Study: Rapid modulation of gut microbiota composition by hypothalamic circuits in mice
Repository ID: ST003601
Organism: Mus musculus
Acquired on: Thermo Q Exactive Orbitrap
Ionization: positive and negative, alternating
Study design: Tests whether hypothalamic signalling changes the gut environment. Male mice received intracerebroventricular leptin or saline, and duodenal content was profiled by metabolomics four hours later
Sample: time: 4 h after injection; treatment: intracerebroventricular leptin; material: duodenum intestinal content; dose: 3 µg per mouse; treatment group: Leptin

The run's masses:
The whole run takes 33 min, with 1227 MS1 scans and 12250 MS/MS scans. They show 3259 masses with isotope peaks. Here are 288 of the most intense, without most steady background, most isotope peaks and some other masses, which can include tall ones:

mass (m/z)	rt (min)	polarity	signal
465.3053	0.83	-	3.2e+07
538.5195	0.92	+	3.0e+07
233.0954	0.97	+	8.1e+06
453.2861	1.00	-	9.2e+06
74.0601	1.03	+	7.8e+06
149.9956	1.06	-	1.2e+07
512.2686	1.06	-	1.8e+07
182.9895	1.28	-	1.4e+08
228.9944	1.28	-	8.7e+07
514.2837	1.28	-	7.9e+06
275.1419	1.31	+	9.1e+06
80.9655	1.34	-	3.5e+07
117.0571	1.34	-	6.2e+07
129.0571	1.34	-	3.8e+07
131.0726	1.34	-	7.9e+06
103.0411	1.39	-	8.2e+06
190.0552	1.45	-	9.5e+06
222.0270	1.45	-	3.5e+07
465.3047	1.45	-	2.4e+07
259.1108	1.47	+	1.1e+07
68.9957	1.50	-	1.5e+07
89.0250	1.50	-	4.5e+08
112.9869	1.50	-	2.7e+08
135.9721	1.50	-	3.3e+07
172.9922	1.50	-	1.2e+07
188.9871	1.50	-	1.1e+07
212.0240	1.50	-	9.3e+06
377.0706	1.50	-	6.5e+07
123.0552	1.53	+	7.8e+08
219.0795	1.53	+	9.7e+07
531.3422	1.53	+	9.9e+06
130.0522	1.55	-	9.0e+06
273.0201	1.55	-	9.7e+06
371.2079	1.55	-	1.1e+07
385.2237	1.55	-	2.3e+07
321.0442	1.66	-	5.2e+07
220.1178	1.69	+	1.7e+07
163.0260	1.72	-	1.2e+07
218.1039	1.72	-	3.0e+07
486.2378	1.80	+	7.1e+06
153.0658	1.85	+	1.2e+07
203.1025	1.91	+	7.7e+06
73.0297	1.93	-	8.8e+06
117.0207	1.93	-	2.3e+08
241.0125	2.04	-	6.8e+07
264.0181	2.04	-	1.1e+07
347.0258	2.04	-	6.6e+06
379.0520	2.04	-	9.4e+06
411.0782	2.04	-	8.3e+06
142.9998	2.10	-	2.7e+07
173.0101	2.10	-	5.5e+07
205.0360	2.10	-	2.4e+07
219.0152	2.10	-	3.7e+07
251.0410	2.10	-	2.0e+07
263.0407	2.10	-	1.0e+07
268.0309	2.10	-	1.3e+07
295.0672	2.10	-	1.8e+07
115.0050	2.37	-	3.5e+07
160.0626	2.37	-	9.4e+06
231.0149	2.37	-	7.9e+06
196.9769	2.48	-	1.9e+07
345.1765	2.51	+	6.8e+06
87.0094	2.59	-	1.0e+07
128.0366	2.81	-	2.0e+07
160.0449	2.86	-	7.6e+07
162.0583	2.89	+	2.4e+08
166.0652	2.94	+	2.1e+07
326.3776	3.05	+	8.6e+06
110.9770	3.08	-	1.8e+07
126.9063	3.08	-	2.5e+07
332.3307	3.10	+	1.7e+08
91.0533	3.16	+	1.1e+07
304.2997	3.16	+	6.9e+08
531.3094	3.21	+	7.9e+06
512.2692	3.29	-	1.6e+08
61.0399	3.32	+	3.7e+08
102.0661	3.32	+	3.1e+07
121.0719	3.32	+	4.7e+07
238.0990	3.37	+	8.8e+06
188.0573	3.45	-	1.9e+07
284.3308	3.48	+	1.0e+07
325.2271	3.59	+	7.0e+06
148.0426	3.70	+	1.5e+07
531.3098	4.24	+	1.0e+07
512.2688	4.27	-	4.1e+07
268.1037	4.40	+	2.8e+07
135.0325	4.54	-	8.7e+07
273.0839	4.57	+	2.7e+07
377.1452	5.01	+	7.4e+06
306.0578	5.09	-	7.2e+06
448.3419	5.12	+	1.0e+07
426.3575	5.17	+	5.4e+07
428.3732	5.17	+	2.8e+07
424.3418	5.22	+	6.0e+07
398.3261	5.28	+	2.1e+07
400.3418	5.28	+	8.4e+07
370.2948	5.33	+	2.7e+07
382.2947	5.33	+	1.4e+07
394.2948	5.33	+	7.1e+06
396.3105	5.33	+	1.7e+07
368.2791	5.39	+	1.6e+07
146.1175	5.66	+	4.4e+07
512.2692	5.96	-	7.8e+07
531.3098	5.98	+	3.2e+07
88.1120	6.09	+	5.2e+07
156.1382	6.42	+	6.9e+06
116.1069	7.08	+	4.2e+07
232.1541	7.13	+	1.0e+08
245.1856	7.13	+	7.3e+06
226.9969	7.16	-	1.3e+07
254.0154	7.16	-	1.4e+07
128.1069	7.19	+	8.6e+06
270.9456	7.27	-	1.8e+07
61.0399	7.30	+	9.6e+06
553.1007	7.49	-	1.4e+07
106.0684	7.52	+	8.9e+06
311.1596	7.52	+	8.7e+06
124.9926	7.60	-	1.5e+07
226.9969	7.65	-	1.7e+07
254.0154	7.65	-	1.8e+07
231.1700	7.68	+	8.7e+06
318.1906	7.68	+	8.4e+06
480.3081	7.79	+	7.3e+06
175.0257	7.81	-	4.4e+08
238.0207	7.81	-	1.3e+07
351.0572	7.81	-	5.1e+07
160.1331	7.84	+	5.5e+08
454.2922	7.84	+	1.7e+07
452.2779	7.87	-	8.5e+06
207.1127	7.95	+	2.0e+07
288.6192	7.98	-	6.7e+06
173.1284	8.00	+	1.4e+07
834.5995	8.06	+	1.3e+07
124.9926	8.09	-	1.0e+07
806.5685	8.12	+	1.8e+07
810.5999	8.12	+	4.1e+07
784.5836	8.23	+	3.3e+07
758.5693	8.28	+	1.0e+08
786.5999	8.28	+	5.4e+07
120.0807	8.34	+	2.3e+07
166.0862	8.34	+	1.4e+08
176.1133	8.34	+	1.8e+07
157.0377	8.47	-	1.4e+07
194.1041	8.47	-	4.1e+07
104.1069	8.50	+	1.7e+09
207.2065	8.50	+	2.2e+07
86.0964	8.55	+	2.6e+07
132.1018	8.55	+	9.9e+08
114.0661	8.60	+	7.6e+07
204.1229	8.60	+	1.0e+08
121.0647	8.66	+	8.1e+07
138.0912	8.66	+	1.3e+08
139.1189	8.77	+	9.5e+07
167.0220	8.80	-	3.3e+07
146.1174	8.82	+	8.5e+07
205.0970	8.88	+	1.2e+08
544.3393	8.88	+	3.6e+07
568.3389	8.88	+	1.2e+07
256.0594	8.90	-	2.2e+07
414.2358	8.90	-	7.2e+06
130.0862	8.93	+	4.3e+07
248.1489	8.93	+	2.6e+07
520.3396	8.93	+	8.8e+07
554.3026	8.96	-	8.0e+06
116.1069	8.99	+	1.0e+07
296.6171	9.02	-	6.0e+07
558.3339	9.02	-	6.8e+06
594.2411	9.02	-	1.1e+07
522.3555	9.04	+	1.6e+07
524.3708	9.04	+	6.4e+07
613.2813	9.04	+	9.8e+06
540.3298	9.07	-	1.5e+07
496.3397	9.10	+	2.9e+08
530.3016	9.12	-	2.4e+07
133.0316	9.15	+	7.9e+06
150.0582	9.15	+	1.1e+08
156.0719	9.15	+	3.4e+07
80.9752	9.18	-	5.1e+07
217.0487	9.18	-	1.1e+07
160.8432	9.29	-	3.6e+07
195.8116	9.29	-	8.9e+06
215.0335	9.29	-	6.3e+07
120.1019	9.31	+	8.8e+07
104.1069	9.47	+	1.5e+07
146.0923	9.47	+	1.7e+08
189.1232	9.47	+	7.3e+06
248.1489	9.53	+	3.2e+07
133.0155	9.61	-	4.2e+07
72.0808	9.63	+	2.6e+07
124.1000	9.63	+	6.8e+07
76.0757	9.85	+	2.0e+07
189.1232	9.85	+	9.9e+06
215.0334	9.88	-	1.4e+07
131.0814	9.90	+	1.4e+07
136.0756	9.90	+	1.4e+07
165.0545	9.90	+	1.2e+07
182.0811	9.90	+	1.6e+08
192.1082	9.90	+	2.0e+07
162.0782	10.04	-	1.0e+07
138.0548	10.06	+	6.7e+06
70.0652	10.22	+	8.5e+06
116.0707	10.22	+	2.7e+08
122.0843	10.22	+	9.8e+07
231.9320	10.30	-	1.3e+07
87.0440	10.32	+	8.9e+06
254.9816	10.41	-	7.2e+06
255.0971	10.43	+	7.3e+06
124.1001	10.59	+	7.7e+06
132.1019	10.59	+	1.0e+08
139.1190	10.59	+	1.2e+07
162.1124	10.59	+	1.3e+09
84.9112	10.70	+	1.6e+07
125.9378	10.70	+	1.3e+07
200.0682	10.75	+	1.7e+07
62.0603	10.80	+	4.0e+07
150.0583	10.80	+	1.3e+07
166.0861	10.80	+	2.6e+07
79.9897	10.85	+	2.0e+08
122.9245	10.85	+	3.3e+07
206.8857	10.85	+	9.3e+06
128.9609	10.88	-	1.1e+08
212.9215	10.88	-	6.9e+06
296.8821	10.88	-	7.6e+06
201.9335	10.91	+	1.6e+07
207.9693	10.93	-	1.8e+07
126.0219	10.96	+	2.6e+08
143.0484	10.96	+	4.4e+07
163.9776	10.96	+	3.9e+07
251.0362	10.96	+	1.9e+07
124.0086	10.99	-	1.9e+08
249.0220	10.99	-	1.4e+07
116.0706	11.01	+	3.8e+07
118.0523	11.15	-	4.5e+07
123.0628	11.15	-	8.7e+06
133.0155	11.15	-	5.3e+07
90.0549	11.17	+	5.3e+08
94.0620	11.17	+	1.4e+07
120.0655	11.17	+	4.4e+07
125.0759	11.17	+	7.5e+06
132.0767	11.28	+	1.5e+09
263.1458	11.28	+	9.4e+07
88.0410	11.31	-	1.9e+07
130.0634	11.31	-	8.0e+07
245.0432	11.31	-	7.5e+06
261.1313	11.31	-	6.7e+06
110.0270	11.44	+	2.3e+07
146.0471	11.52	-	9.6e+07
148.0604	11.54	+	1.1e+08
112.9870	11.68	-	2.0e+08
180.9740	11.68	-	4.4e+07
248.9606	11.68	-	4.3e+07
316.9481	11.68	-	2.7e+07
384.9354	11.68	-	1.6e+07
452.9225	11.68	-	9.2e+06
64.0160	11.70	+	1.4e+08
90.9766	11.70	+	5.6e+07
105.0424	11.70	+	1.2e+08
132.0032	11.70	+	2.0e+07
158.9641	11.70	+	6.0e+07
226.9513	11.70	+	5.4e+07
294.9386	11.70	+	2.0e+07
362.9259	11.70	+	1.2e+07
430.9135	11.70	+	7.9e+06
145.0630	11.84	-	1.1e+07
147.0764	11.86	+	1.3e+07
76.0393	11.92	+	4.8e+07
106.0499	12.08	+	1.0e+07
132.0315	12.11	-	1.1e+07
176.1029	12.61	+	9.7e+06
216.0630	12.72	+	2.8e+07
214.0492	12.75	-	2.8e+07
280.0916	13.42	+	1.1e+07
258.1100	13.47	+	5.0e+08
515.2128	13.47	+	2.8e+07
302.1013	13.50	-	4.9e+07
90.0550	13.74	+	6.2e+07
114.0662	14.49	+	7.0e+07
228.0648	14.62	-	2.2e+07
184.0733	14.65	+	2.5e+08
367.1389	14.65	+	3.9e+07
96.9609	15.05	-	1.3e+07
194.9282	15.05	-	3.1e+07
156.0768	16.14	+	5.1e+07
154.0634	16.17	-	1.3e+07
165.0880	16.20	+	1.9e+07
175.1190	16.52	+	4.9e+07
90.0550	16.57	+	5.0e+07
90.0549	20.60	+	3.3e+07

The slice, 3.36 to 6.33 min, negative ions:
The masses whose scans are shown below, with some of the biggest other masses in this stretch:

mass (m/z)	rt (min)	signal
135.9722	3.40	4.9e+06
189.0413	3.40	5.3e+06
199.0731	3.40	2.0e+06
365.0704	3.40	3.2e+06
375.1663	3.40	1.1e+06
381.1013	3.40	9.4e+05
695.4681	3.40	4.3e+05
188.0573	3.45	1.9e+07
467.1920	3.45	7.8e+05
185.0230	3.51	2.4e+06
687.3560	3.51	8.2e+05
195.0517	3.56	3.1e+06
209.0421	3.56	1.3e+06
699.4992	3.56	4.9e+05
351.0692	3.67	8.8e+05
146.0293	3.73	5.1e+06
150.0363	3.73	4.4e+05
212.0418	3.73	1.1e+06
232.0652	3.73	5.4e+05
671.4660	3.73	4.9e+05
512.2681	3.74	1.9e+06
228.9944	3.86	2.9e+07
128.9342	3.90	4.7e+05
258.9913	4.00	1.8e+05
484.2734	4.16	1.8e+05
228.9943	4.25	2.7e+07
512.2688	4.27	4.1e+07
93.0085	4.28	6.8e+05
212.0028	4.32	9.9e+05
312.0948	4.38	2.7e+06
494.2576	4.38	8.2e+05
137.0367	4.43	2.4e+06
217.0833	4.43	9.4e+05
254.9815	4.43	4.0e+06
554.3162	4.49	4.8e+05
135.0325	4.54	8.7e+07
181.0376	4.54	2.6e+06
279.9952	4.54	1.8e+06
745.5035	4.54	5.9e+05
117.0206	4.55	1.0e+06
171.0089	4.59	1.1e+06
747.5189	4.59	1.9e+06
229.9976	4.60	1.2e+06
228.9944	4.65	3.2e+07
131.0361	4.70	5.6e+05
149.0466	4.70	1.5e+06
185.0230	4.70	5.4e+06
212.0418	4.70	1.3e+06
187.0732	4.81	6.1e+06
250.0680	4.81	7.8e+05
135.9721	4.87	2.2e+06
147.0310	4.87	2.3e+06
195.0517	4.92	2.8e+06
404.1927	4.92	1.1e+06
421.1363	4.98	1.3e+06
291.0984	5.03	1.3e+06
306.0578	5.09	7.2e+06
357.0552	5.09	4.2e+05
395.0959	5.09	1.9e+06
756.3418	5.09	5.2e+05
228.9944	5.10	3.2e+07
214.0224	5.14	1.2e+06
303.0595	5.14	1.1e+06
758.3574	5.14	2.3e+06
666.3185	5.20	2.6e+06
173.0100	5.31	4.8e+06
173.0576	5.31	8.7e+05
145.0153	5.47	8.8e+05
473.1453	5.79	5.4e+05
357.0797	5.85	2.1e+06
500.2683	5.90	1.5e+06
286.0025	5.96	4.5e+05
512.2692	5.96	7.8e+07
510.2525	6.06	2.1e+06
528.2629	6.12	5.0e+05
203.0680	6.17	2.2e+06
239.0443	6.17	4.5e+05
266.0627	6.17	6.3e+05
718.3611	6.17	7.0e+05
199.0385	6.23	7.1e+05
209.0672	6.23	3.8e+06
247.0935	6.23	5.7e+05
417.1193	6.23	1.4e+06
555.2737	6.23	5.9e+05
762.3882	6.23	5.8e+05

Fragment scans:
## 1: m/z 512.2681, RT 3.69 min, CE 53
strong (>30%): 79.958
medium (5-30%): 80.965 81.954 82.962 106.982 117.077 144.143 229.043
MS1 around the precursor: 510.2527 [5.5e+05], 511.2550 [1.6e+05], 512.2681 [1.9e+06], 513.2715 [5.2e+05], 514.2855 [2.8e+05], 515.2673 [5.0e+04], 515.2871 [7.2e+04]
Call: C26H42NO7S-; most likely C26H43NO7S as [M-H]-. No structure assigned. Confidence 0.89.
Possible structures for C26H43NO7S [M-H]- (probability): CC(C=CC(=O)NCCS(=O)(=O)O)C1CCC2C3C(O)C(O)C4CC(O)CCC4(C)C3CCC12C: 15%; CC(CCC(=O)NCCS(=O)(=O)O)C1CCC2C3C(O)C=C4CC(O)CCC4(C)C3CC(O)C12C (in silico): 3%; not listed: 82%
Peak assignments: m/z 80.965 HO3S-

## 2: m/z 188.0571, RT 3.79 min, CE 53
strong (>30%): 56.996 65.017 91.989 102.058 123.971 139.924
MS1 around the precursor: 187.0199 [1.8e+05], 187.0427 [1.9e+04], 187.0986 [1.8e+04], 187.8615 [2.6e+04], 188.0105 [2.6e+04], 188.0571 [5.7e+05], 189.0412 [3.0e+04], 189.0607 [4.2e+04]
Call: Ion formula probably C7H10NO5-. This scan alone may not settle the call. Some main peaks are unassigned, so the spectrum may be mixed.

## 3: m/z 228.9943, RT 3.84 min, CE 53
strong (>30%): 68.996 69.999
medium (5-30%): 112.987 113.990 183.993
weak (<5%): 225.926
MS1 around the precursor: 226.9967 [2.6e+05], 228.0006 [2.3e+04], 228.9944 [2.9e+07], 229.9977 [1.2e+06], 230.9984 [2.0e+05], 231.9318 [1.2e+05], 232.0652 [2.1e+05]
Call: Ion formula C4H3F6O4-; adduct and structure open. Confidence 0.97. Class: Organooxygen compounds. This scan alone may not settle the call.
Peak assignments: m/z 68.996 CF3-

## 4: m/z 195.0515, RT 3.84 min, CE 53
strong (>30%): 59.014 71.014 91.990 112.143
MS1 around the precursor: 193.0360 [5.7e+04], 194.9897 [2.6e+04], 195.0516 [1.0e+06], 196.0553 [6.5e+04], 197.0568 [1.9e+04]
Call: Ion formula probably C6H11O7-. Another ion of the same compound would help confirm this. Confidence 0.58.
Peak assignments: m/z 59.014 C2H3O2-; m/z 71.014 C3H3O2-

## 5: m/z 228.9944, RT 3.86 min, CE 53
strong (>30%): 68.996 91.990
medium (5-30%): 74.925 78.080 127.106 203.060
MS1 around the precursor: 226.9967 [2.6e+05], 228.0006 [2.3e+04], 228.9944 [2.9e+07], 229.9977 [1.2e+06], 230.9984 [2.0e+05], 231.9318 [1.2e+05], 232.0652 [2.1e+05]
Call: Ion formula C4H3F6O4-; adduct and structure open. This scan alone may not settle the call.

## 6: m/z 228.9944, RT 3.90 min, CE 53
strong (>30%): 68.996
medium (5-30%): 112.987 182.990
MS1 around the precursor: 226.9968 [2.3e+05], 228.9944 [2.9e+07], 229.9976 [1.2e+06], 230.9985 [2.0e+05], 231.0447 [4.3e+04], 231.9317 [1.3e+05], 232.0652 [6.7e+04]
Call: Ion formula probably C4H3F6O4-. Confidence 0.84.
Peak assignments: m/z 68.996 CF3-; m/z 182.990 C3HF6O2-

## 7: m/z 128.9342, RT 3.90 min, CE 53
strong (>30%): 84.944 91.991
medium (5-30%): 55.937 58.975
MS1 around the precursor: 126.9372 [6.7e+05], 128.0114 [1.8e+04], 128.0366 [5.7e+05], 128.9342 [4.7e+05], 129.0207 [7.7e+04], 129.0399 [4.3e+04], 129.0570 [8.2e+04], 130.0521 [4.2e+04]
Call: Reads as inorganic or metal-containing ion. Confidence 0.65.

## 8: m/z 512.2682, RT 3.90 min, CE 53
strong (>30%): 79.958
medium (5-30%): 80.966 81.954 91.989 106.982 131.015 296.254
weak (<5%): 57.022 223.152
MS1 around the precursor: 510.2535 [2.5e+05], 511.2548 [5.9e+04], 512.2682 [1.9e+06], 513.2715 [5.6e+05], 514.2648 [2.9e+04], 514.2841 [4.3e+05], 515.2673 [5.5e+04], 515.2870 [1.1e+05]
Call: C26H42NO7S-; most likely C26H43NO7S as [M-H]-. No structure assigned. Confidence 0.89. Class: Steroids and steroid derivatives.
Possible structures for C26H43NO7S [M-H]- (probability): CC(C=CC(=O)NCCS(=O)(=O)O)C1CCC2C3C(O)C(O)C4CC(O)CCC4(C)C3CCC12C: 15%; CC(CCC(=O)NCCS(=O)(=O)O)C1CCC2C3C(O)C=C4CC(O)CCC4(C)C3CC(O)C12C (in silico): 3%; not listed: 82%
Peak assignments: m/z 80.966 HO3S-; m/z 106.982 C2H3O3S-; m/z 223.152 C14H23S-

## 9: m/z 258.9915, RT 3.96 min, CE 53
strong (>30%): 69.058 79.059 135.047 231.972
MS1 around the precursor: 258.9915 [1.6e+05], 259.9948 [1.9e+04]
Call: Ion formula C9H7O7S-; adduct and structure open. This scan alone may not settle the call. Some main peaks are unassigned, so the spectrum may be mixed.

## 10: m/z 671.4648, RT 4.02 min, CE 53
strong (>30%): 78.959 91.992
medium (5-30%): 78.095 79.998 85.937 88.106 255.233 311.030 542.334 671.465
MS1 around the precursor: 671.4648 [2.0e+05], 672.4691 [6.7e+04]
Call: Tentatively the lipid PA 34:2 (C37H69O8P, [M-H]-). This scan alone may not settle the call. Confidence 0.60.
Peak assignments: m/z 78.959 O3P-; m/z 255.233 C16H31O2-; m/z 671.465 C37H68O8P- (precursor)

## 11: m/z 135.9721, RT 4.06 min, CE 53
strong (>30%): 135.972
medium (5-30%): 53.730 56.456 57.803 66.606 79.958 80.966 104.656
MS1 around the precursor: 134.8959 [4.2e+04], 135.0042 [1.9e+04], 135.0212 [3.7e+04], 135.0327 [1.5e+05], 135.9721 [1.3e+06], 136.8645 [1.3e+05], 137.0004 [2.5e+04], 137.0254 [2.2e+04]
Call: Reads as inorganic or metal-containing ion. This scan alone may not settle the call. Confidence 0.78.

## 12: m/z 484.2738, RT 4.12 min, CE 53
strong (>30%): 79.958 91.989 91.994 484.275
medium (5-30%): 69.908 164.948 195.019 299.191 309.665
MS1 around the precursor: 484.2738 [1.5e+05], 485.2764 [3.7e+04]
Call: Ion formula probably C25H42NO6S-. This scan alone may not settle the call.

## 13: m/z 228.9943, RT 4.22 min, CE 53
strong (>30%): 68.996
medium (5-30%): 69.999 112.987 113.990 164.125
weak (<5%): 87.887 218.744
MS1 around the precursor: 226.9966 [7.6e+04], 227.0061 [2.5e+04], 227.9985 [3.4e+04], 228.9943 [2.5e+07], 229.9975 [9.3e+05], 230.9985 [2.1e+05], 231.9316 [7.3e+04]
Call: Ion formula C4H3F6O4-; adduct and structure open. This scan alone may not settle the call. Confidence 0.97.
Peak assignments: m/z 68.996 CF3-

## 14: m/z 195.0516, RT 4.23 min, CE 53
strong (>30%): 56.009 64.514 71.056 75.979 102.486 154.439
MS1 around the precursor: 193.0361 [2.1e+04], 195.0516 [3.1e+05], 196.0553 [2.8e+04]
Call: Ion formula probably C6H11O7-. This scan alone may not settle the call. Some main peaks are unassigned, so the spectrum may be mixed.

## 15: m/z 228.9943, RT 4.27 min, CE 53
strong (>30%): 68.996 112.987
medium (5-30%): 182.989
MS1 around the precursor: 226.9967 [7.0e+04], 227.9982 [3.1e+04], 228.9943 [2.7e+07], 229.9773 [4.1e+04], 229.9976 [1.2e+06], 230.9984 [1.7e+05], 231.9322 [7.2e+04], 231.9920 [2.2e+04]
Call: Ion formula probably C4H3F6O4-. Confidence 0.84.
Peak assignments: m/z 68.996 CF3-; m/z 182.989 C3HF6O2-

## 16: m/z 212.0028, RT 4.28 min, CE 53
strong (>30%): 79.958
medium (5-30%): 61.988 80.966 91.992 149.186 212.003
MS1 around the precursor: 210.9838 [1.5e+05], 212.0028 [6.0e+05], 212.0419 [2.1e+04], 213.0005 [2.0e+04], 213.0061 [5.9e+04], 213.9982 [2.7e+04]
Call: Reads as inorganic or metal-containing ion. Confidence 0.80.

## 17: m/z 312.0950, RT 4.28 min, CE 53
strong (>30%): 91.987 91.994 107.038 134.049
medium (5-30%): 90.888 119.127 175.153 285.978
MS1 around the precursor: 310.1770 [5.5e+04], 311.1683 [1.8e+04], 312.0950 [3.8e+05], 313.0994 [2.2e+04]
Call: Ion formula C11H14N5O6-; adduct and structure open. This scan alone may not settle the call. Some main peaks are unassigned, so the spectrum may be mixed.

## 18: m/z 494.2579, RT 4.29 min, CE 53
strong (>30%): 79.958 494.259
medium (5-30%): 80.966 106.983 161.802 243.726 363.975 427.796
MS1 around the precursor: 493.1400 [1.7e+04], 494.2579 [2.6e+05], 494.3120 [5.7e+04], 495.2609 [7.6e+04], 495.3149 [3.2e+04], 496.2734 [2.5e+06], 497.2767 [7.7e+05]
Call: C26H40NO6S-; most likely C26H41NO6S as [M-H]-. No structure assigned. Confidence 0.84.
Possible structures for C26H41NO6S [M-H]- (probability): CC(=CCC(=O)NCCS(=O)(=O)O)C1CCC2C3C(O)CC4CC(=O)CCC4(C)C3CCC12C: 6%; CC(CCC(=O)NCCS(=O)(=O)O)C1CCC2C3C=CC4CC(=O)CCC4(C)C3CC(O)C12C (in silico): 4%; not listed: 90%
Peak assignments: m/z 80.966 HO3S-; m/z 494.259 C26H40NO6S- (precursor)

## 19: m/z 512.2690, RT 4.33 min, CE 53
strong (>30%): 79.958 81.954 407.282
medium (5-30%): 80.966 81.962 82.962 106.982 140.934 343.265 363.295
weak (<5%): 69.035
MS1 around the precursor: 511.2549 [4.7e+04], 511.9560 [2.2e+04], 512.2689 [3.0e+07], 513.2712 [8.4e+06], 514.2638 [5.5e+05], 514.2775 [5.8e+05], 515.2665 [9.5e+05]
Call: Ion formula probably C26H42NO7S-. Confidence 0.60.
Possible structures for C26H43NO7S [M-H]- (probability): CC(CCC(=O)O)C1CCC2C3C(O)CC4CC(OC(=O)NS(C)=O)CCC4(C)C3CC(O)C12C (in silico): 13%; not listed: 87%
Peak assignments: m/z 69.035 C4H5O-; m/z 80.966 HO3S-; m/z 343.265 C23H35O2-; m/z 407.282 C24H39O5-

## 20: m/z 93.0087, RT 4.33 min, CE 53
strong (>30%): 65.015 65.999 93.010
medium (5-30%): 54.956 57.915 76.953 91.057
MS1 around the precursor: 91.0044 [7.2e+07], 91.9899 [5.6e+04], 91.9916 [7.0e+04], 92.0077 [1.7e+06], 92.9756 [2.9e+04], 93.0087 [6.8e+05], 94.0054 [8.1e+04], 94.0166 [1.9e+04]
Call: Neutral losses: HCN to 65.999, CO to 65.015. Formula: undetermined. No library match.

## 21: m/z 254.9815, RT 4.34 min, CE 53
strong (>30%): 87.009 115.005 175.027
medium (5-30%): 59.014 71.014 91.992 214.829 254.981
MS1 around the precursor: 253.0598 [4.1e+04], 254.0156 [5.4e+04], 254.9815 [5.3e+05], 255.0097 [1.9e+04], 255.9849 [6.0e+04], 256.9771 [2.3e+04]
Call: [M-H]- of C6H8O9S; a weak lead is Ascorbic Acid 2-Sulfate, O=S(=O)(O)Oc1c(O)oc(C(O)CO)c1O or something close to it. This scan alone may not settle the call. Confidence 0.53.
Possible structures for C6H8O9S [M-H]- (probability): Ascorbic Acid 2-Sulfate, O=S(=O)(O)Oc1c(O)oc(C(O)CO)c1O: 37%; not listed: 63%
Peak assignments: m/z 59.014 C2H3O2-; m/z 71.014 C3H3O2-; m/z 87.009 C3H3O3-; m/z 254.981 C6H7O9S- (precursor)

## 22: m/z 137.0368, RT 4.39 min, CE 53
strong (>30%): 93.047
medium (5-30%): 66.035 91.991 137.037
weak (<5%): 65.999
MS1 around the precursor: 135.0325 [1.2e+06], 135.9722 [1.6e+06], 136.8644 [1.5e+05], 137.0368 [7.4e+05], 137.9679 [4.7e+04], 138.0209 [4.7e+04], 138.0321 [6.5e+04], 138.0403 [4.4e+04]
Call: Neutral losses: CO2 to 93.047. Low-mass fragments fit 66.035 C4H4N-. Formula: undetermined. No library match.

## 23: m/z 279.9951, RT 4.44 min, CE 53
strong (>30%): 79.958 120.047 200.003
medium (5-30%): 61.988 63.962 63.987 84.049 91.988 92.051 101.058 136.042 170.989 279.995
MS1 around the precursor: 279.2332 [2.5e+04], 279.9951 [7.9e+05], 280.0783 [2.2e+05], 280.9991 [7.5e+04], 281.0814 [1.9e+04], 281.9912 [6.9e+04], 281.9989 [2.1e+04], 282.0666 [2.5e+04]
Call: Ion formula probably C8H10NO6S2-. Confidence 0.84.
Peak assignments: m/z 92.051 C6H6N-; m/z 200.003 C7H6NO4S-; m/z 279.995 C8H10NO6S2- (precursor)

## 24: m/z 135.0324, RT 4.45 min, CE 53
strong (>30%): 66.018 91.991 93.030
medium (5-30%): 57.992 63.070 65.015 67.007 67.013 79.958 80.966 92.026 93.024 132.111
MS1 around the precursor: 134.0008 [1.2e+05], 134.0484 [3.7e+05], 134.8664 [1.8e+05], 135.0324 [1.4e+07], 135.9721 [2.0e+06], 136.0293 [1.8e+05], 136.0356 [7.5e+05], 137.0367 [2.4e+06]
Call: Ion formula probably C5H3N4O-. Some main peaks are unassigned, so the spectrum may be mixed.

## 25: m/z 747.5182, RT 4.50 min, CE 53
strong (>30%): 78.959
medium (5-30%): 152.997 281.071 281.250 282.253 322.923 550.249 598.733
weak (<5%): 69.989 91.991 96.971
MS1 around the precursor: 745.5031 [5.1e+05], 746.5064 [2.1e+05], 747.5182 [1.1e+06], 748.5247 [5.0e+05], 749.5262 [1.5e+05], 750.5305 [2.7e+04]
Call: Likely the lipid PA 36:1 (C39H75O8P, [M+HCOO]-). This scan alone may not settle the call. Confidence 0.75.
Peak assignments: m/z 78.959 O3P-; m/z 96.971 H2O4P-; m/z 152.997 C3H6O5P-; m/z 281.250 C18H33O2-

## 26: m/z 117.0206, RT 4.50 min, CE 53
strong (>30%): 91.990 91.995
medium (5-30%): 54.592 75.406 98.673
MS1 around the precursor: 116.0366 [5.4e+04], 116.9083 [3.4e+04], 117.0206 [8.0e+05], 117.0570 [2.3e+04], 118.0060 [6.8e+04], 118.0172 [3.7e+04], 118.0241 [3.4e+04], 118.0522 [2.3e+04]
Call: Ion formula probably C5HN4-. Another ion of the same compound would help confirm this. Some main peaks are unassigned, so the spectrum may be mixed.

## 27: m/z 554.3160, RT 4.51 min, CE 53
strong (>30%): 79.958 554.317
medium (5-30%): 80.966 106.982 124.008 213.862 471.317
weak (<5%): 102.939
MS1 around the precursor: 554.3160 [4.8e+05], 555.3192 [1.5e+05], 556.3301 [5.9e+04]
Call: C29H48NO7S-; most likely C29H49NO7S as [M-H]-. No structure assigned. Confidence 0.88.
Peak assignments: m/z 80.966 HO3S-; m/z 124.008 C2H6NO3S-; m/z 554.317 C29H48NO7S- (precursor)

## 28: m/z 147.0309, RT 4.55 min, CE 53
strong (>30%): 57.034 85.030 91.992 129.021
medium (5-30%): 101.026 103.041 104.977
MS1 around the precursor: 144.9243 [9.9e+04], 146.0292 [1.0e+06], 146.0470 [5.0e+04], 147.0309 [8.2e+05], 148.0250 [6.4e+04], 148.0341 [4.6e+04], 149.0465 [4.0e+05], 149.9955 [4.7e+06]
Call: Neutral losses: H2O to 129.021, CO2 to 103.041, CH2O2 to 101.026. Low-mass fragments fit 57.034 C3H5O-. Formula: undetermined. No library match.

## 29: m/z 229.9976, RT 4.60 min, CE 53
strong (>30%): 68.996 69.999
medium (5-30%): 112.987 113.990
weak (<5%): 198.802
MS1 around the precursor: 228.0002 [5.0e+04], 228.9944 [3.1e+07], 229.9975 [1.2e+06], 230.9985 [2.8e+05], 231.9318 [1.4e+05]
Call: Ion formula probably C4H3F6O4-. The selected precursor is its M+1 isotope peak. Confidence 0.87.

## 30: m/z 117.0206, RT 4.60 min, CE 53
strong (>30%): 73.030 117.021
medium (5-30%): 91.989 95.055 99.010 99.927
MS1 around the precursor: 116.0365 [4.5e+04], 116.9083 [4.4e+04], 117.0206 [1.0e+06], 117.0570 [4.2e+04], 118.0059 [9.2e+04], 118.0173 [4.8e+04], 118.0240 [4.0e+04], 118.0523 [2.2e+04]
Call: Ion formula probably C5HN4-. Another ion of the same compound would help confirm this.

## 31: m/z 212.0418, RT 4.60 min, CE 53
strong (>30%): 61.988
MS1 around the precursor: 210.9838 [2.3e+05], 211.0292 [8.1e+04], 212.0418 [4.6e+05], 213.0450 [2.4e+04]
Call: Formula candidates: C6H14NO3S2- 0.15. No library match.

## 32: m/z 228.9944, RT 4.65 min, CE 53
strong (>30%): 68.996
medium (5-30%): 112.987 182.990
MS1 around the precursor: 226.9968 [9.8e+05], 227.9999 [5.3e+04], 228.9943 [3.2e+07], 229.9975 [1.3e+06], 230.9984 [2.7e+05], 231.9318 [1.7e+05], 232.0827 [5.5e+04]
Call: Ion formula probably C4H3F6O4-. Confidence 0.84.
Peak assignments: m/z 68.996 CF3-; m/z 182.990 C3HF6O2-

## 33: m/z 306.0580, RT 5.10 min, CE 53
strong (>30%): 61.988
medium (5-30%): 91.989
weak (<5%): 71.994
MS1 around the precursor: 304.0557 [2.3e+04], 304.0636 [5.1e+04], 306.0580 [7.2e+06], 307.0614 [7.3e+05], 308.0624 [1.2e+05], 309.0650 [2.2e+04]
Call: Formula candidates: C9H12N3O9- 0.61; C15H10F2NO4- 0.14. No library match.

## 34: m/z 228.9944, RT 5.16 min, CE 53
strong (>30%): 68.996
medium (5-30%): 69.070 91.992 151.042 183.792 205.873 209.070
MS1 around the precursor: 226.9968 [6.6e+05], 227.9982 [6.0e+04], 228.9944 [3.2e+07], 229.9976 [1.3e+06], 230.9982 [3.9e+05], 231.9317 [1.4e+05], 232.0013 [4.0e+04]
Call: Ion formula C4H3F6O4-; adduct and structure open. Confidence 0.97. Class: Organooxygen compounds. This scan alone may not settle the call.
Peak assignments: m/z 68.996 CF3-

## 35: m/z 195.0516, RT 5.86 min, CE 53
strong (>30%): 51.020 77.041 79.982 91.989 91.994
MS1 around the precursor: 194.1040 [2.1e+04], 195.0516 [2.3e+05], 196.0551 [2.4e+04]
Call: Ion formula probably C6H11O7-. This scan alone may not settle the call. Some main peaks are unassigned, so the spectrum may be mixed.

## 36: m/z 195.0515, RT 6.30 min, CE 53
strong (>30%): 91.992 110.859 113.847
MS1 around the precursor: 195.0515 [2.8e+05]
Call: Ion formula probably C6H11O7-. This scan alone may not settle the call. Some main peaks are unassigned, so the spectrum may be mixed.

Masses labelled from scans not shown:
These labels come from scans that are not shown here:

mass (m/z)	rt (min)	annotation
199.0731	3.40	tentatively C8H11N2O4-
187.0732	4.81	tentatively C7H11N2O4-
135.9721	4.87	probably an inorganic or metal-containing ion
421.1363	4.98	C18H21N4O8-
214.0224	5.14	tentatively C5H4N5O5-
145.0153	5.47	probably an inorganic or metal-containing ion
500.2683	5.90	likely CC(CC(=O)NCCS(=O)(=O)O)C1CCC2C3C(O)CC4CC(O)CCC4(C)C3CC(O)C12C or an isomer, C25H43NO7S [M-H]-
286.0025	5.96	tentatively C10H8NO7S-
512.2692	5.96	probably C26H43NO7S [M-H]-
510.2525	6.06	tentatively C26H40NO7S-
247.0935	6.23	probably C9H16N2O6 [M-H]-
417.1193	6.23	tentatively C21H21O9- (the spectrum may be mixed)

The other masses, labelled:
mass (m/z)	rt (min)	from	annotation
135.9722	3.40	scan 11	probably an inorganic or metal-containing ion
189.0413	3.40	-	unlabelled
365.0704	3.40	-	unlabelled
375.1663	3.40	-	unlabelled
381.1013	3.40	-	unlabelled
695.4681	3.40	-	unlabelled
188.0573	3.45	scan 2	tentatively C7H10NO5- (the spectrum may be mixed)
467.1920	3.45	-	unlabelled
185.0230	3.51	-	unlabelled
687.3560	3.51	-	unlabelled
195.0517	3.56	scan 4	tentatively C6H11O7-
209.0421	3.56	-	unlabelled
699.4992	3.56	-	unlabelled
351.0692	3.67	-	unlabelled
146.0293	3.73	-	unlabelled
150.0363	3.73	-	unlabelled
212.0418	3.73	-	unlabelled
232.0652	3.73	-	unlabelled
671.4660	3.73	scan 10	tentatively PA 34:2, C37H69O8P [M-H]-
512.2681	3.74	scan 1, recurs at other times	probably C26H43NO7S [M-H]- (perhaps background, or a peak's tail)
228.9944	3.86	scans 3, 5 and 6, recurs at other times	probably C4H3F6O4- (perhaps background, or a peak's tail)
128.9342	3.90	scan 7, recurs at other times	probably an inorganic or metal-containing ion (perhaps background, or a peak's tail)
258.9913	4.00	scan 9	probably C9H7O7S- (the spectrum may be mixed)
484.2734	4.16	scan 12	tentatively C25H42NO6S-
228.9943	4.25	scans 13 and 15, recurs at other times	probably C4H3F6O4- (perhaps background, or a peak's tail)
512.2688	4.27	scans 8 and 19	probably C26H43NO7S [M-H]-
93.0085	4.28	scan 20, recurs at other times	unlabelled (perhaps background, or a peak's tail)
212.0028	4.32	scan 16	probably an inorganic or metal-containing ion
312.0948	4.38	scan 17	probably C11H14N5O6- (the spectrum may be mixed)
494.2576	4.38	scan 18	probably C26H41NO6S [M-H]-
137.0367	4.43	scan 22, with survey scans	probably an isotope peak of 135.0325
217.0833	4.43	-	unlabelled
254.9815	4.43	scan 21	tentatively Ascorbic Acid 2-Sulfate or an isomer, C6H8O9S [M-H]-
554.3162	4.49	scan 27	probably C29H49NO7S [M-H]-
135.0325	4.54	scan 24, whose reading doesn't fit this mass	unlabelled
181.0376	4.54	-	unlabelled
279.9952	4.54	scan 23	tentatively C8H10NO6S2-
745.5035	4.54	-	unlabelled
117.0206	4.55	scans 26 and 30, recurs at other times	tentatively C5HN4- (the spectrum may be mixed) (perhaps background, or a peak's tail)
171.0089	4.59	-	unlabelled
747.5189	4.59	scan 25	likely PA 36:1, C39H75O8P [M+HCOO]-
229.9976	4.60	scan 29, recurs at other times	perhaps an isotope peak of C4H3F6O4- (perhaps background, or a peak's tail)
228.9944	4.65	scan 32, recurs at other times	tentatively C4H3F6O4- (perhaps background, or a peak's tail)
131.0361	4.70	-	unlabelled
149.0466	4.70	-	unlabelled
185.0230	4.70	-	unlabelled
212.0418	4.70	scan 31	unlabelled
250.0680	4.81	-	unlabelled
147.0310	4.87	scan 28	unlabelled
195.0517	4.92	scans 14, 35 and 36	tentatively C6H11O7- (the spectrum may be mixed)
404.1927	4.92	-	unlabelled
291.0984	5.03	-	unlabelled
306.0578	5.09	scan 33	unlabelled
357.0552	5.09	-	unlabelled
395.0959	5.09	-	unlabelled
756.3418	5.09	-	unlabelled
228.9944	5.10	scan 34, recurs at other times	probably C4H3F6O4- (perhaps background, or a peak's tail)
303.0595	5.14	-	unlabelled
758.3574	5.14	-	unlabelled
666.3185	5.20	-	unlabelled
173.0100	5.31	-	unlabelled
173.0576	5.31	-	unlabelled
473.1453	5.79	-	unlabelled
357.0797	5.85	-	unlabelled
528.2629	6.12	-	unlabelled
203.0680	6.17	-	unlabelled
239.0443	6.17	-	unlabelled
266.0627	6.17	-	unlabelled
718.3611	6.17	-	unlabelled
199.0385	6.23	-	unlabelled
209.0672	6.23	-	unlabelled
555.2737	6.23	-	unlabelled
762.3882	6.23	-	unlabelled